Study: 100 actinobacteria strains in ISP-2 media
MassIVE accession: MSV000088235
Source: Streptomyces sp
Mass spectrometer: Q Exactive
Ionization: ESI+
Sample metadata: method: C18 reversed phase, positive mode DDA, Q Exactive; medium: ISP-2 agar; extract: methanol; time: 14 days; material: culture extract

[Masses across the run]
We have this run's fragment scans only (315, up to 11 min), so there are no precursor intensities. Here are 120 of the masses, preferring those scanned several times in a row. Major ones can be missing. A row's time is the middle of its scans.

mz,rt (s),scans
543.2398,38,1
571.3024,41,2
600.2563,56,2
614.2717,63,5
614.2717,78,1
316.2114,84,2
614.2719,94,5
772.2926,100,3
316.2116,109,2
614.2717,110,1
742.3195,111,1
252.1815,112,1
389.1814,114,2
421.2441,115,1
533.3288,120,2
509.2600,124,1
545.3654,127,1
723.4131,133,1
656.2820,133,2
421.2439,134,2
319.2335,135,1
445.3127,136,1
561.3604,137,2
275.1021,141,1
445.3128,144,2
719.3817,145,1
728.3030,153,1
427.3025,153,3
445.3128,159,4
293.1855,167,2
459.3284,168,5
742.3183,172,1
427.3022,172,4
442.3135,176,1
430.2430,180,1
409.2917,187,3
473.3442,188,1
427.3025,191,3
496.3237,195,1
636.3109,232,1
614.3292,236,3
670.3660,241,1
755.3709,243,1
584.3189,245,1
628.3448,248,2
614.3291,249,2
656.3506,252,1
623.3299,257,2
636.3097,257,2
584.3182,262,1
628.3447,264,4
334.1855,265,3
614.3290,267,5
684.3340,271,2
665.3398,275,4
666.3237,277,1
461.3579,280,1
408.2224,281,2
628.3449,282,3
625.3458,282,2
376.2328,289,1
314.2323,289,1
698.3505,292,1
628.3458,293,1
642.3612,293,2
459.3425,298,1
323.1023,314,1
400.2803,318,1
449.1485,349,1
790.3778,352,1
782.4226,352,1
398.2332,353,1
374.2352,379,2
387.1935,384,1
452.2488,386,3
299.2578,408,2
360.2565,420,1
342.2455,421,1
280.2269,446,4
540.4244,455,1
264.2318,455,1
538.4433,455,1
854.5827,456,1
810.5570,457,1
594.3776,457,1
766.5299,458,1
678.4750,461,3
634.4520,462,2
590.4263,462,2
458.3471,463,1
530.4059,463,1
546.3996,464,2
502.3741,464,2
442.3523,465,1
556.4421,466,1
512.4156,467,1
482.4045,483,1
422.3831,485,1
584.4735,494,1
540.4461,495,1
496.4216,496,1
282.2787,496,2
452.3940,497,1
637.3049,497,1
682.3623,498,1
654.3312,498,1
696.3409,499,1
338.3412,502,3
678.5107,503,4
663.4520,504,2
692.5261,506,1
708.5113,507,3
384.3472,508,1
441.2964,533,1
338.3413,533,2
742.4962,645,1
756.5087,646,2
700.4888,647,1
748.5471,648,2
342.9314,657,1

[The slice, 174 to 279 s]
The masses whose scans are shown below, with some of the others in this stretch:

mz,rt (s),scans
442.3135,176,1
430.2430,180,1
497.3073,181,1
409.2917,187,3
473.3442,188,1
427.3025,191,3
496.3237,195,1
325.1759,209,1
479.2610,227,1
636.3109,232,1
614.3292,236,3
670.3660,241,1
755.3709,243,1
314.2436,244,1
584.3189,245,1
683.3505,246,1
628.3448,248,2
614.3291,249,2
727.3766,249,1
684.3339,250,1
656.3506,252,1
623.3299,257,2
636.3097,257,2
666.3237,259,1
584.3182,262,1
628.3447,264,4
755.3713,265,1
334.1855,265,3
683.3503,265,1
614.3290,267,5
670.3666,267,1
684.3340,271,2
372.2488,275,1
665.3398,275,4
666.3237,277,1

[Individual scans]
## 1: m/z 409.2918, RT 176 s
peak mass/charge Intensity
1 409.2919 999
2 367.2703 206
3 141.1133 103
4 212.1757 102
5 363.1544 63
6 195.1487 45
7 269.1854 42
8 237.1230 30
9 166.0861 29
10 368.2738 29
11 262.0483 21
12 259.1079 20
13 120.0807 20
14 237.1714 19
The ion is C20H37N6O3+. Confidence 0.96. Class: Carboxylic acids and derivatives.
Ranked candidates for C20H38N6O4 [M+H-H2O]+:
- leupeptin, CC(=O)NC(CC(C)C)C(=O)NC(CC(C)C)C(=O)NC(C=O)CCCNC(=N)N, p=29%
- none of these, p=71%
Peak formulas, by exact mass:
- 120.0807 C8H10N+
- 141.1133 C6H13N4+
- 166.0861 C9H12NO2+
- 195.1487 C11H19N2O+
- 212.1757 C11H22N3O+ (loss of C9H15N3O2)
- 237.1230 C12H17N2O3+ (loss of C8H20N4)
- 237.1714 C12H21N4O+ (loss of C8H16N2O2)
- 269.1854 C14H25N2O3+ (loss of C6H12N4)
- 367.2703 C19H35N4O3+ (loss of CH2N2)
- 409.2919 C20H37N6O3+ precursor

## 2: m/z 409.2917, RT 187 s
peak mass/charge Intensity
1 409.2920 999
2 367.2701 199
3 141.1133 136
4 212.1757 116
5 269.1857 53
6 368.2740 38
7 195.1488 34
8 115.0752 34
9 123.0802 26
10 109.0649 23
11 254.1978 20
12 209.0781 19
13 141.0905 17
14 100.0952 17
The ion is C20H37N6O3+. Confidence 0.96. Class: Carboxylic acids and derivatives.
Ranked candidates for C20H38N6O4 [M+H-H2O]+:
- leupeptin, CC(=O)NC(CC(C)C)C(=O)NC(CC(C)C)C(=O)NC(C=O)CCCNC(=N)N, p=29%
- none of these, p=71%
Peak formulas, by exact mass:
- 109.0649 C7H9O+
- 115.0752 C6H11O2+
- 123.0802 C8H11O+
- 141.0905 C8H13O2+
- 141.1133 C6H13N4+
- 195.1488 C11H19N2O+
- 209.0781 C7H9N6O2+
- 212.1757 C11H22N3O+ (loss of C9H15N3O2)
- 254.1978 C12H24N5O+ (loss of C8H13NO2)
- 269.1857 C14H25N2O3+ (loss of C6H12N4)
- 367.2701 C19H35N4O3+ (loss of CH2N2)
- 409.2920 C20H37N6O3+ precursor

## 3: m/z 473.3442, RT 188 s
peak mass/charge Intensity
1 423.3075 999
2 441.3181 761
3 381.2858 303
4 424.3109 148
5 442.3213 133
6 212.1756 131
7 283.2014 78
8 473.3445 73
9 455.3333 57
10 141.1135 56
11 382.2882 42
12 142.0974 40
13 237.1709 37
Losses from the precursor: CH4O to 441.3181.

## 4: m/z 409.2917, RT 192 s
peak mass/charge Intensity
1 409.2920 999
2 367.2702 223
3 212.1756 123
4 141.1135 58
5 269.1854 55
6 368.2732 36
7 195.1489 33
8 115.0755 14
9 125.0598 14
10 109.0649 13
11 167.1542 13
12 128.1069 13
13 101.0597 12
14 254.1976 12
The ion is C20H37N6O3+. Confidence 0.96. Class: Carboxylic acids and derivatives.
Ranked candidates for C20H38N6O4 [M+H-H2O]+:
- leupeptin, CC(=O)NC(CC(C)C)C(=O)NC(CC(C)C)C(=O)NC(C=O)CCCNC(=N)N, p=29%
- none of these, p=71%
Peak formulas, by exact mass:
- 101.0597 C5H9O2+
- 109.0649 C7H9O+
- 115.0755 C6H11O2+
- 125.0598 C7H9O2+
- 128.1069 C7H14NO+
- 141.1135 C6H13N4+
- 167.1542 C10H19N2+
- 195.1489 C11H19N2O+
- 212.1756 C11H22N3O+ (loss of C9H15N3O2)
- 254.1976 C12H24N5O+ (loss of C8H13NO2)
- 269.1854 C14H25N2O3+ (loss of C6H12N4)
- 367.2702 C19H35N4O3+ (loss of CH2N2)
- 409.2920 C20H37N6O3+ precursor

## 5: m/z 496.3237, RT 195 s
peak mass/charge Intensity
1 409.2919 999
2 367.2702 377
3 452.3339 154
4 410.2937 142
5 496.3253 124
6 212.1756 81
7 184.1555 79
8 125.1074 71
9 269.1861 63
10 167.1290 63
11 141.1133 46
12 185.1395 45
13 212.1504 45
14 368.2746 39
Losses from the precursor: CO2 to 452.3339. Small ions: 167.1290 C8H15N4+, 125.1074 C7H13N2+.

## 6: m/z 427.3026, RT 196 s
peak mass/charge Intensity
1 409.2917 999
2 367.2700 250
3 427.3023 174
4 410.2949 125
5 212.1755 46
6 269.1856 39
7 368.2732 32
Likely leupeptin, CC(=O)NC(CC(C)C)C(=O)NC(CC(C)C)C(=O)NC(C=O)CCCNC(=N)N or a close isomer (C20H38N6O4, [M+H]+). Confidence 0.86. Class: Carboxylic acids and derivatives.
Peak formulas, by exact mass:
- 212.1755 C11H22N3O+
- 367.2700 C19H35N4O3+ (loss of CH4N2O)
- 409.2917 C20H37N6O3+ (loss of H2O)
- 427.3023 C20H39N6O4+ precursor

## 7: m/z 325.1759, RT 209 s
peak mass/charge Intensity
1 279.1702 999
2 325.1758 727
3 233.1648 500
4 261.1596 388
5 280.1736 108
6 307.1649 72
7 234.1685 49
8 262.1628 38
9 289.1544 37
Likely formula C16H24N2O5 ([M+H]+, ion C16H25N2O5+). Confidence 0.76.
Peak formulas, by exact mass:
- 233.1648 C14H21N2O+ (loss of C2H4O4)
- 261.1596 C15H21N2O2+ (loss of CH2O2 + H2O)
- 279.1702 C15H23N2O3+ (loss of CH2O2)
- 307.1649 C16H23N2O4+ (loss of H2O)
- 325.1758 C16H25N2O5+ precursor

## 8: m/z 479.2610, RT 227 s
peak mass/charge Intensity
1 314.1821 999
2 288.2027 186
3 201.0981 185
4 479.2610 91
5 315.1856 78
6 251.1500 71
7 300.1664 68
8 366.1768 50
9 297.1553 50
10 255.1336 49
Likely formula C22H34N6O6 ([M+H]+, ion C22H35N6O6+). Confidence 0.99. Class: Carboxylic acids and derivatives.
Peak formulas, by exact mass:
- 201.0981 C7H13N4O3+
- 255.1336 C12H19N2O4+
- 288.2027 C12H26N5O3+ (loss of C10H9NO3)
- 297.1553 C13H21N4O4+ (loss of C9H14N2O2)
- 300.1664 C12H22N5O4+ (loss of C10H13NO2)
- 314.1821 C13H24N5O4+ (loss of C9H11NO2)
- 366.1768 C16H24N5O5+ (loss of C6H11NO)
- 479.2610 C22H35N6O6+ precursor

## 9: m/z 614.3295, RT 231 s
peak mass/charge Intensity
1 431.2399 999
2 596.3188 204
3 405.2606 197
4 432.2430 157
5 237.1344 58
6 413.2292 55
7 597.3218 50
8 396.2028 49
Ion formula probably C30H44N7O7+. Confidence 0.53.
Peak formulas, by exact mass:
- 431.2399 C21H31N6O4+ (loss of C9H13NO3)
- 596.3188 C30H42N7O6+ (loss of H2O)

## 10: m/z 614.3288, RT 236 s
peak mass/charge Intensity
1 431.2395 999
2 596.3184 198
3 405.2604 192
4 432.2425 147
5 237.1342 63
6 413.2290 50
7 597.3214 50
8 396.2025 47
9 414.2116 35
Ion formula probably C30H44N7O7+. Confidence 0.53.
Peak formulas, by exact mass:
- 431.2395 C21H31N6O4+ (loss of C9H13NO3)
- 596.3184 C30H42N7O6+ (loss of H2O)

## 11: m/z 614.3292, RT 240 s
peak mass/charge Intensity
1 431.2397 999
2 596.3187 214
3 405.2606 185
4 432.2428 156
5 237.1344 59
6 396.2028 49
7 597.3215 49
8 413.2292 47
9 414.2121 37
Ion formula probably C30H44N7O7+. Confidence 0.53.
Peak formulas, by exact mass:
- 431.2397 C21H31N6O4+ (loss of C9H13NO3)
- 596.3187 C30H42N7O6+ (loss of H2O)

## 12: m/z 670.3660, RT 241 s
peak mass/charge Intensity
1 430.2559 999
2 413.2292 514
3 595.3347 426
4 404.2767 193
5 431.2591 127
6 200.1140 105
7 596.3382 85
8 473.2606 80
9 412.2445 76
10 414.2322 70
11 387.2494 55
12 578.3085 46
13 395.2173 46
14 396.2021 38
Losses from the precursor: C2H5NO2 to 595.3347.

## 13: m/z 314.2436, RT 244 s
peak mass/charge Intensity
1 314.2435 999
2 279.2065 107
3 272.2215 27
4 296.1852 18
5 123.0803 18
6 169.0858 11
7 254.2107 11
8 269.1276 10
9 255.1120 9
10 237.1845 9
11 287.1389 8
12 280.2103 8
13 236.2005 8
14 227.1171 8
Ion formula probably C19H33NNaO+. Another ion of the same compound would help confirm this.

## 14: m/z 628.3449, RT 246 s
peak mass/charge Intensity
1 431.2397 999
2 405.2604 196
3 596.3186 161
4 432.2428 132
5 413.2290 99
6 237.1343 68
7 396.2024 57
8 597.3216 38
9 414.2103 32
Ion formula probably C31H46N7O7+. A better scan would help confirm this. Confidence 0.78.
Peak formulas, by exact mass:
- 431.2397 C21H31N6O4+ (loss of C10H15NO3)
- 596.3186 C30H42N7O6+ (loss of CH4O)

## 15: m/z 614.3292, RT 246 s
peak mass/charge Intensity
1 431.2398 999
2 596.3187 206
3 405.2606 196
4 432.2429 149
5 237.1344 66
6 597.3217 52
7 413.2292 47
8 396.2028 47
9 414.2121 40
Ion formula probably C30H44N7O7+. Confidence 0.53.
Peak formulas, by exact mass:
- 431.2398 C21H31N6O4+ (loss of C9H13NO3)
- 596.3187 C30H42N7O6+ (loss of H2O)

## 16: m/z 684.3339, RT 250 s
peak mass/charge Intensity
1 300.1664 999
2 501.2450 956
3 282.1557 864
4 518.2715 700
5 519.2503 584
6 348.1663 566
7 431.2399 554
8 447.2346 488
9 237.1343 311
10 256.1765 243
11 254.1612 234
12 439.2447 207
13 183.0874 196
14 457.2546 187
Unknown.

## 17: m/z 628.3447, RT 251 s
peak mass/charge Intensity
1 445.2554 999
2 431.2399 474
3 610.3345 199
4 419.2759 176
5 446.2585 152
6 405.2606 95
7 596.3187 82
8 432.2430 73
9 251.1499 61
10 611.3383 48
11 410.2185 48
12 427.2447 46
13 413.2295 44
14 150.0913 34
Ion formula probably C31H46N7O7+. Confidence 0.83. Class: Carboxylic acids and derivatives.
Peak formulas, by exact mass:
- 431.2399 C21H31N6O4+ (loss of C10H15NO3)
- 445.2554 C22H33N6O4+ (loss of C9H13NO3)
- 596.3187 C30H42N7O6+ (loss of CH4O)
- 610.3345 C31H44N7O6+ (loss of H2O)

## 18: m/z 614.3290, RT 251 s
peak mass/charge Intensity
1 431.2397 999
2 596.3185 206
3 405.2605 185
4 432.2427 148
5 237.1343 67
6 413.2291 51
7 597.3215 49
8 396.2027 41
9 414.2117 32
Ion formula probably C30H44N7O7+. Confidence 0.53.
Peak formulas, by exact mass:
- 431.2397 C21H31N6O4+ (loss of C9H13NO3)
- 596.3185 C30H42N7O6+ (loss of H2O)

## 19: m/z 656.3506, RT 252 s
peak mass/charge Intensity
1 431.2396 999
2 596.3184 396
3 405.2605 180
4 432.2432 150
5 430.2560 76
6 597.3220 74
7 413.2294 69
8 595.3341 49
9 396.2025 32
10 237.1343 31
No confident match or formula.

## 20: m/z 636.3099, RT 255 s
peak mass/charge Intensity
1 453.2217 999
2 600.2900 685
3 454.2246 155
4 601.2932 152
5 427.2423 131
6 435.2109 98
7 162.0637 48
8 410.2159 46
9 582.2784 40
Likely formula C30H45N5O8S ([M+H]+, ion C30H46N5O8S+). A better scan would help confirm this. Confidence 0.82.

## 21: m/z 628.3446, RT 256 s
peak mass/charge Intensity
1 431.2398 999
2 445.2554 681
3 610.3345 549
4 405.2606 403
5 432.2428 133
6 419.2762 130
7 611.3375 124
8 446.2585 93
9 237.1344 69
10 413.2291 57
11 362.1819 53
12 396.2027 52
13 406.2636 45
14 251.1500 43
Ion formula probably C31H46N7O7+. A better scan would help confirm this. Confidence 0.79.
Peak formulas, by exact mass:
- 362.1819 C17H24N5O4+
- 431.2398 C21H31N6O4+ (loss of C10H15NO3)
- 445.2554 C22H33N6O4+ (loss of C9H13NO3)
- 610.3345 C31H44N7O6+ (loss of H2O)

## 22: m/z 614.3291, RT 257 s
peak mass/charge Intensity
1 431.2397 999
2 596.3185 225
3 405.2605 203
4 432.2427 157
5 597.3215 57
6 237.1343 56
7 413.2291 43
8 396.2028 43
Ion formula probably C30H44N7O7+. Confidence 0.53.
Peak formulas, by exact mass:
- 431.2397 C21H31N6O4+ (loss of C9H13NO3)
- 596.3185 C30H42N7O6+ (loss of H2O)

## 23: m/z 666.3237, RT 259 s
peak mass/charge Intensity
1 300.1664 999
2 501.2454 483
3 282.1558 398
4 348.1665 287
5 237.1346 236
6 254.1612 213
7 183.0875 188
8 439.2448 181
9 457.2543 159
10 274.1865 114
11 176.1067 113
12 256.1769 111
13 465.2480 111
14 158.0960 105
Likely formula C33H43N7O8 ([M+H]+, ion C33H44N7O8+). Confidence 0.79. Class: Carboxylic acids and derivatives.
Peak formulas, by exact mass:
- 158.0960 C11H12N+
- 176.1067 C11H14NO+
- 183.0875 C7H11N4O2+
- 237.1346 C11H17N4O2+
- 256.1769 C11H22N5O2+
- 274.1865 C11H24N5O3+
- 501.2454 C24H33N6O6+ (loss of C9H11NO2)

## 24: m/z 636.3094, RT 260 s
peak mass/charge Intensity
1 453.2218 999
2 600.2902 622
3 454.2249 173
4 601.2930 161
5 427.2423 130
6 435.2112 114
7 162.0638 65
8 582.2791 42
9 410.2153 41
Ion formula probably C30H46N5O8S+. A better scan would help confirm this. Confidence 0.75.

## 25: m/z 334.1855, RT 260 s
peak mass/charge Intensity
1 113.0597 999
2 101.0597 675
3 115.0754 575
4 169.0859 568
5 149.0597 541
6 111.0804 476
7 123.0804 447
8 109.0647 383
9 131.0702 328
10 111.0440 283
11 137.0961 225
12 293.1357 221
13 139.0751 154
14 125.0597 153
Likely formula C15H24O7 ([M+NH4]+, ion C15H28NO7+). A better scan would help confirm this. Confidence 0.79.
Peak formulas, by exact mass:
- 101.0597 C5H9O2+
- 109.0647 C7H9O+
- 111.0440 C6H7O2+
- 111.0804 C7H11O+
- 113.0597 C6H9O2+
- 115.0754 C6H11O2+
- 123.0804 C8H11O+
- 125.0597 C7H9O2+
- 131.0702 C6H11O3+
- 137.0961 C9H13O+ (loss of C6H15NO6)
- 139.0751 C8H11O2+ (loss of C7H17NO5)
- 149.0597 C9H9O2+
- 169.0859 C9H13O3+ (loss of C6H15NO4)

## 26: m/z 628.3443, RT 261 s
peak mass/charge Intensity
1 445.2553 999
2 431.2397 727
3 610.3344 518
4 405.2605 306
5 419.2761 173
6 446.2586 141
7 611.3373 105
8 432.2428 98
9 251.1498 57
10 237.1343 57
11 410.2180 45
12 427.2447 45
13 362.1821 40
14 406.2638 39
Ion formula probably C31H46N7O7+. A better scan would help confirm this. Confidence 0.81.
Peak formulas, by exact mass:
- 362.1821 C17H24N5O4+
- 431.2397 C21H31N6O4+ (loss of C10H15NO3)
- 445.2553 C22H33N6O4+ (loss of C9H13NO3)
- 610.3344 C31H44N7O6+ (loss of H2O)

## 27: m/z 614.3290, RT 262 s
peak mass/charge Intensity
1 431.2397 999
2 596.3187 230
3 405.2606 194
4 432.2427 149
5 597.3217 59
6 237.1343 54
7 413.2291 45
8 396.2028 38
Ion formula probably C30H44N7O7+. Confidence 0.53.
Peak formulas, by exact mass:
- 431.2397 C21H31N6O4+ (loss of C9H13NO3)
- 596.3187 C30H42N7O6+ (loss of H2O)

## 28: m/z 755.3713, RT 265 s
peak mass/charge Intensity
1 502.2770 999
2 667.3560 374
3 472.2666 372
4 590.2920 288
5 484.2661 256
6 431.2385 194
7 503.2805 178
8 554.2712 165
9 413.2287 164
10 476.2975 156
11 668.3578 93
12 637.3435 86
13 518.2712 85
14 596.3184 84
Ion C35H55N4O14+; neutral C35H54N4O14, RDBE 11; structure open.
Peak formulas, by exact mass:
- 431.2385 C20H35N2O8+
- 472.2666 C22H38N3O8+
- 476.2975 C22H42N3O8+
- 484.2661 C23H38N3O8+
- 502.2770 C23H40N3O9+
- 518.2712 C23H40N3O10+
- 554.2712 C26H40N3O10+
- 590.2920 C26H44N3O12+ (loss of C9H11NO2)
- 596.3184 C29H46N3O10+ (loss of C6H9NO4)
- 667.3560 C32H51N4O11+ (loss of C3H4O3)

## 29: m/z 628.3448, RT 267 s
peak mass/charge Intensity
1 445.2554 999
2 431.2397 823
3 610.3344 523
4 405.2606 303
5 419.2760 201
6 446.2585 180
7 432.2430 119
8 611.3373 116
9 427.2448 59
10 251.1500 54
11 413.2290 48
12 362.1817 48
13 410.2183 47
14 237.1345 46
Ion formula probably C31H46N7O7+. Confidence 0.82. Class: Carboxylic acids and derivatives. A better scan would help confirm this.
Peak formulas, by exact mass:
- 362.1817 C17H24N5O4+
- 431.2397 C21H31N6O4+ (loss of C10H15NO3)
- 445.2554 C22H33N6O4+ (loss of C9H13NO3)
- 610.3344 C31H44N7O6+ (loss of H2O)

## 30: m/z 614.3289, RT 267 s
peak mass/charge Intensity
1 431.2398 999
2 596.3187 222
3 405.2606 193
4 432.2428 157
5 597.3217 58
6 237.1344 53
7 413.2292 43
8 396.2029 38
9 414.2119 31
Ion formula probably C30H44N7O7+. Confidence 0.53.
Peak formulas, by exact mass:
- 431.2398 C21H31N6O4+ (loss of C9H13NO3)
- 596.3187 C30H42N7O6+ (loss of H2O)

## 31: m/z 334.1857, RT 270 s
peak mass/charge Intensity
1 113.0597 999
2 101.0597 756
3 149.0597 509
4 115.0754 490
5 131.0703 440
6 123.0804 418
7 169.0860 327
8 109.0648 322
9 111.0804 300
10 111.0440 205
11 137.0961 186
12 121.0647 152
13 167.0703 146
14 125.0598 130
Likely formula C15H24O7 ([M+NH4]+, ion C15H28NO7+). Confidence 0.87.
Peak formulas, by exact mass:
- 101.0597 C5H9O2+
- 109.0648 C7H9O+
- 111.0440 C6H7O2+
- 111.0804 C7H11O+
- 113.0597 C6H9O2+
- 115.0754 C6H11O2+
- 121.0647 C8H9O+
- 123.0804 C8H11O+
- 125.0598 C7H9O2+
- 131.0703 C6H11O3+
- 137.0961 C9H13O+ (loss of C6H15NO6)
- 149.0597 C9H9O2+
- 167.0703 C9H11O3+
- 169.0860 C9H13O3+ (loss of C6H15NO4)

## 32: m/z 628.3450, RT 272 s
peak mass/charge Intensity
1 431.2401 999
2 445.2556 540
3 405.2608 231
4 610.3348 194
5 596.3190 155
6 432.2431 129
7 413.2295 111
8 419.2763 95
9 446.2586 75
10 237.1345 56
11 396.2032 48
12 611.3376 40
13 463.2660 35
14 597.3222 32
Ion formula probably C31H46N7O7+. A better scan would help confirm this. Confidence 0.79.
Peak formulas, by exact mass:
- 431.2401 C21H31N6O4+ (loss of C10H15NO3)
- 445.2556 C22H33N6O4+ (loss of C9H13NO3)
- 596.3190 C30H42N7O6+ (loss of CH4O)
- 610.3348 C31H44N7O6+ (loss of H2O)

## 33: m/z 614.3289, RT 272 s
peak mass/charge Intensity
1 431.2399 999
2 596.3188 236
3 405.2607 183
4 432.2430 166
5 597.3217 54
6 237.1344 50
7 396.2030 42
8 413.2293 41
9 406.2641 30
Ion formula probably C30H44N7O7+. Confidence 0.53.
Peak formulas, by exact mass:
- 431.2399 C21H31N6O4+ (loss of C9H13NO3)
- 596.3188 C30H42N7O6+ (loss of H2O)

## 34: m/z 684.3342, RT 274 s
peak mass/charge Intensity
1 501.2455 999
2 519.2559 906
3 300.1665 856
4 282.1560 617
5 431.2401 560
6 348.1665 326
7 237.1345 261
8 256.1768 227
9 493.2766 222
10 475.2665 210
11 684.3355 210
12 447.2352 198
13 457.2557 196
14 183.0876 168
Ion formula probably C33H46N7O9+. Another ion of the same compound would help confirm this. Confidence 0.74.
Peak formulas, by exact mass:
- 183.0876 C7H11N4O2+
- 256.1768 C11H22N5O2+
- 493.2766 C23H37N6O6+ (loss of C10H9NO3)
- 519.2559 C24H35N6O7+ (loss of C9H11NO2)
- 684.3355 C33H46N7O9+ precursor

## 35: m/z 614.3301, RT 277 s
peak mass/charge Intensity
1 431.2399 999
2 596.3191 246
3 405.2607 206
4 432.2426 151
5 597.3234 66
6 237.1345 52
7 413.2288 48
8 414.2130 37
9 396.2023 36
Ion formula probably C30H44N7O7+. Confidence 0.53.
Peak formulas, by exact mass:
- 431.2399 C21H31N6O4+ (loss of C9H13NO3)
- 596.3191 C30H42N7O6+ (loss of H2O)

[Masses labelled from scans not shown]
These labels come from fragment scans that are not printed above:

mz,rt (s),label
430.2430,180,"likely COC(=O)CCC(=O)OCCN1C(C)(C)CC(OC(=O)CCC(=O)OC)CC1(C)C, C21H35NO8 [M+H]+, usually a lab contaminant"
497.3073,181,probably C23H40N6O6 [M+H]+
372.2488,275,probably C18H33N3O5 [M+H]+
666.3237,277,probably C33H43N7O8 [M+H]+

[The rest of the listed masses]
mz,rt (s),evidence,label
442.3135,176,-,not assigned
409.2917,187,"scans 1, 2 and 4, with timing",probably [M+H-H2O]+ of the molecule that gives 427.3025 (likely leupeptin or an isomer)
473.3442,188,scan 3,not assigned
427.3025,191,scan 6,"likely leupeptin or an isomer, C20H38N6O4 [M+H]+"
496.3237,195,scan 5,not assigned
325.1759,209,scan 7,probably C16H24N2O5 [M+H]+
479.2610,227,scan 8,probably C22H34N6O6 [M+H]+
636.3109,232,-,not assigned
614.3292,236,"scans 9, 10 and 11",tentatively C30H44N7O7+
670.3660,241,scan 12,not assigned
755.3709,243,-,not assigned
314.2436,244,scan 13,tentatively C19H33NNaO+
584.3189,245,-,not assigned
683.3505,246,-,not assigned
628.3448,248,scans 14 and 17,tentatively C31H46N7O7+
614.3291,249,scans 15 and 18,tentatively C30H44N7O7+
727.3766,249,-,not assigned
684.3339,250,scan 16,not assigned
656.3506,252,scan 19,not assigned
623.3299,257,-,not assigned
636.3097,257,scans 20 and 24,probably C30H45N5O8S [M+H]+
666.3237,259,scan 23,probably C33H43N7O8 [M+H]+
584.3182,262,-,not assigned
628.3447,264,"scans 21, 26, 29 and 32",tentatively C31H46N7O7+
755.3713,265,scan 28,C35H55N4O14+
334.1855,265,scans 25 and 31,probably C15H24O7 [M+NH4]+
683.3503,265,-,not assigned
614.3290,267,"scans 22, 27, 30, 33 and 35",tentatively C30H44N7O7+
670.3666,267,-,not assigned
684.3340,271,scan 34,tentatively C33H46N7O9+
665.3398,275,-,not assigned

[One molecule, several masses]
- At 191 s, 2 masses probably come from one molecule, likely leupeptin or an isomer (C20H38N6O4): 427.3025 [M+H]+ and 409.2917 [M+H-H2O]+.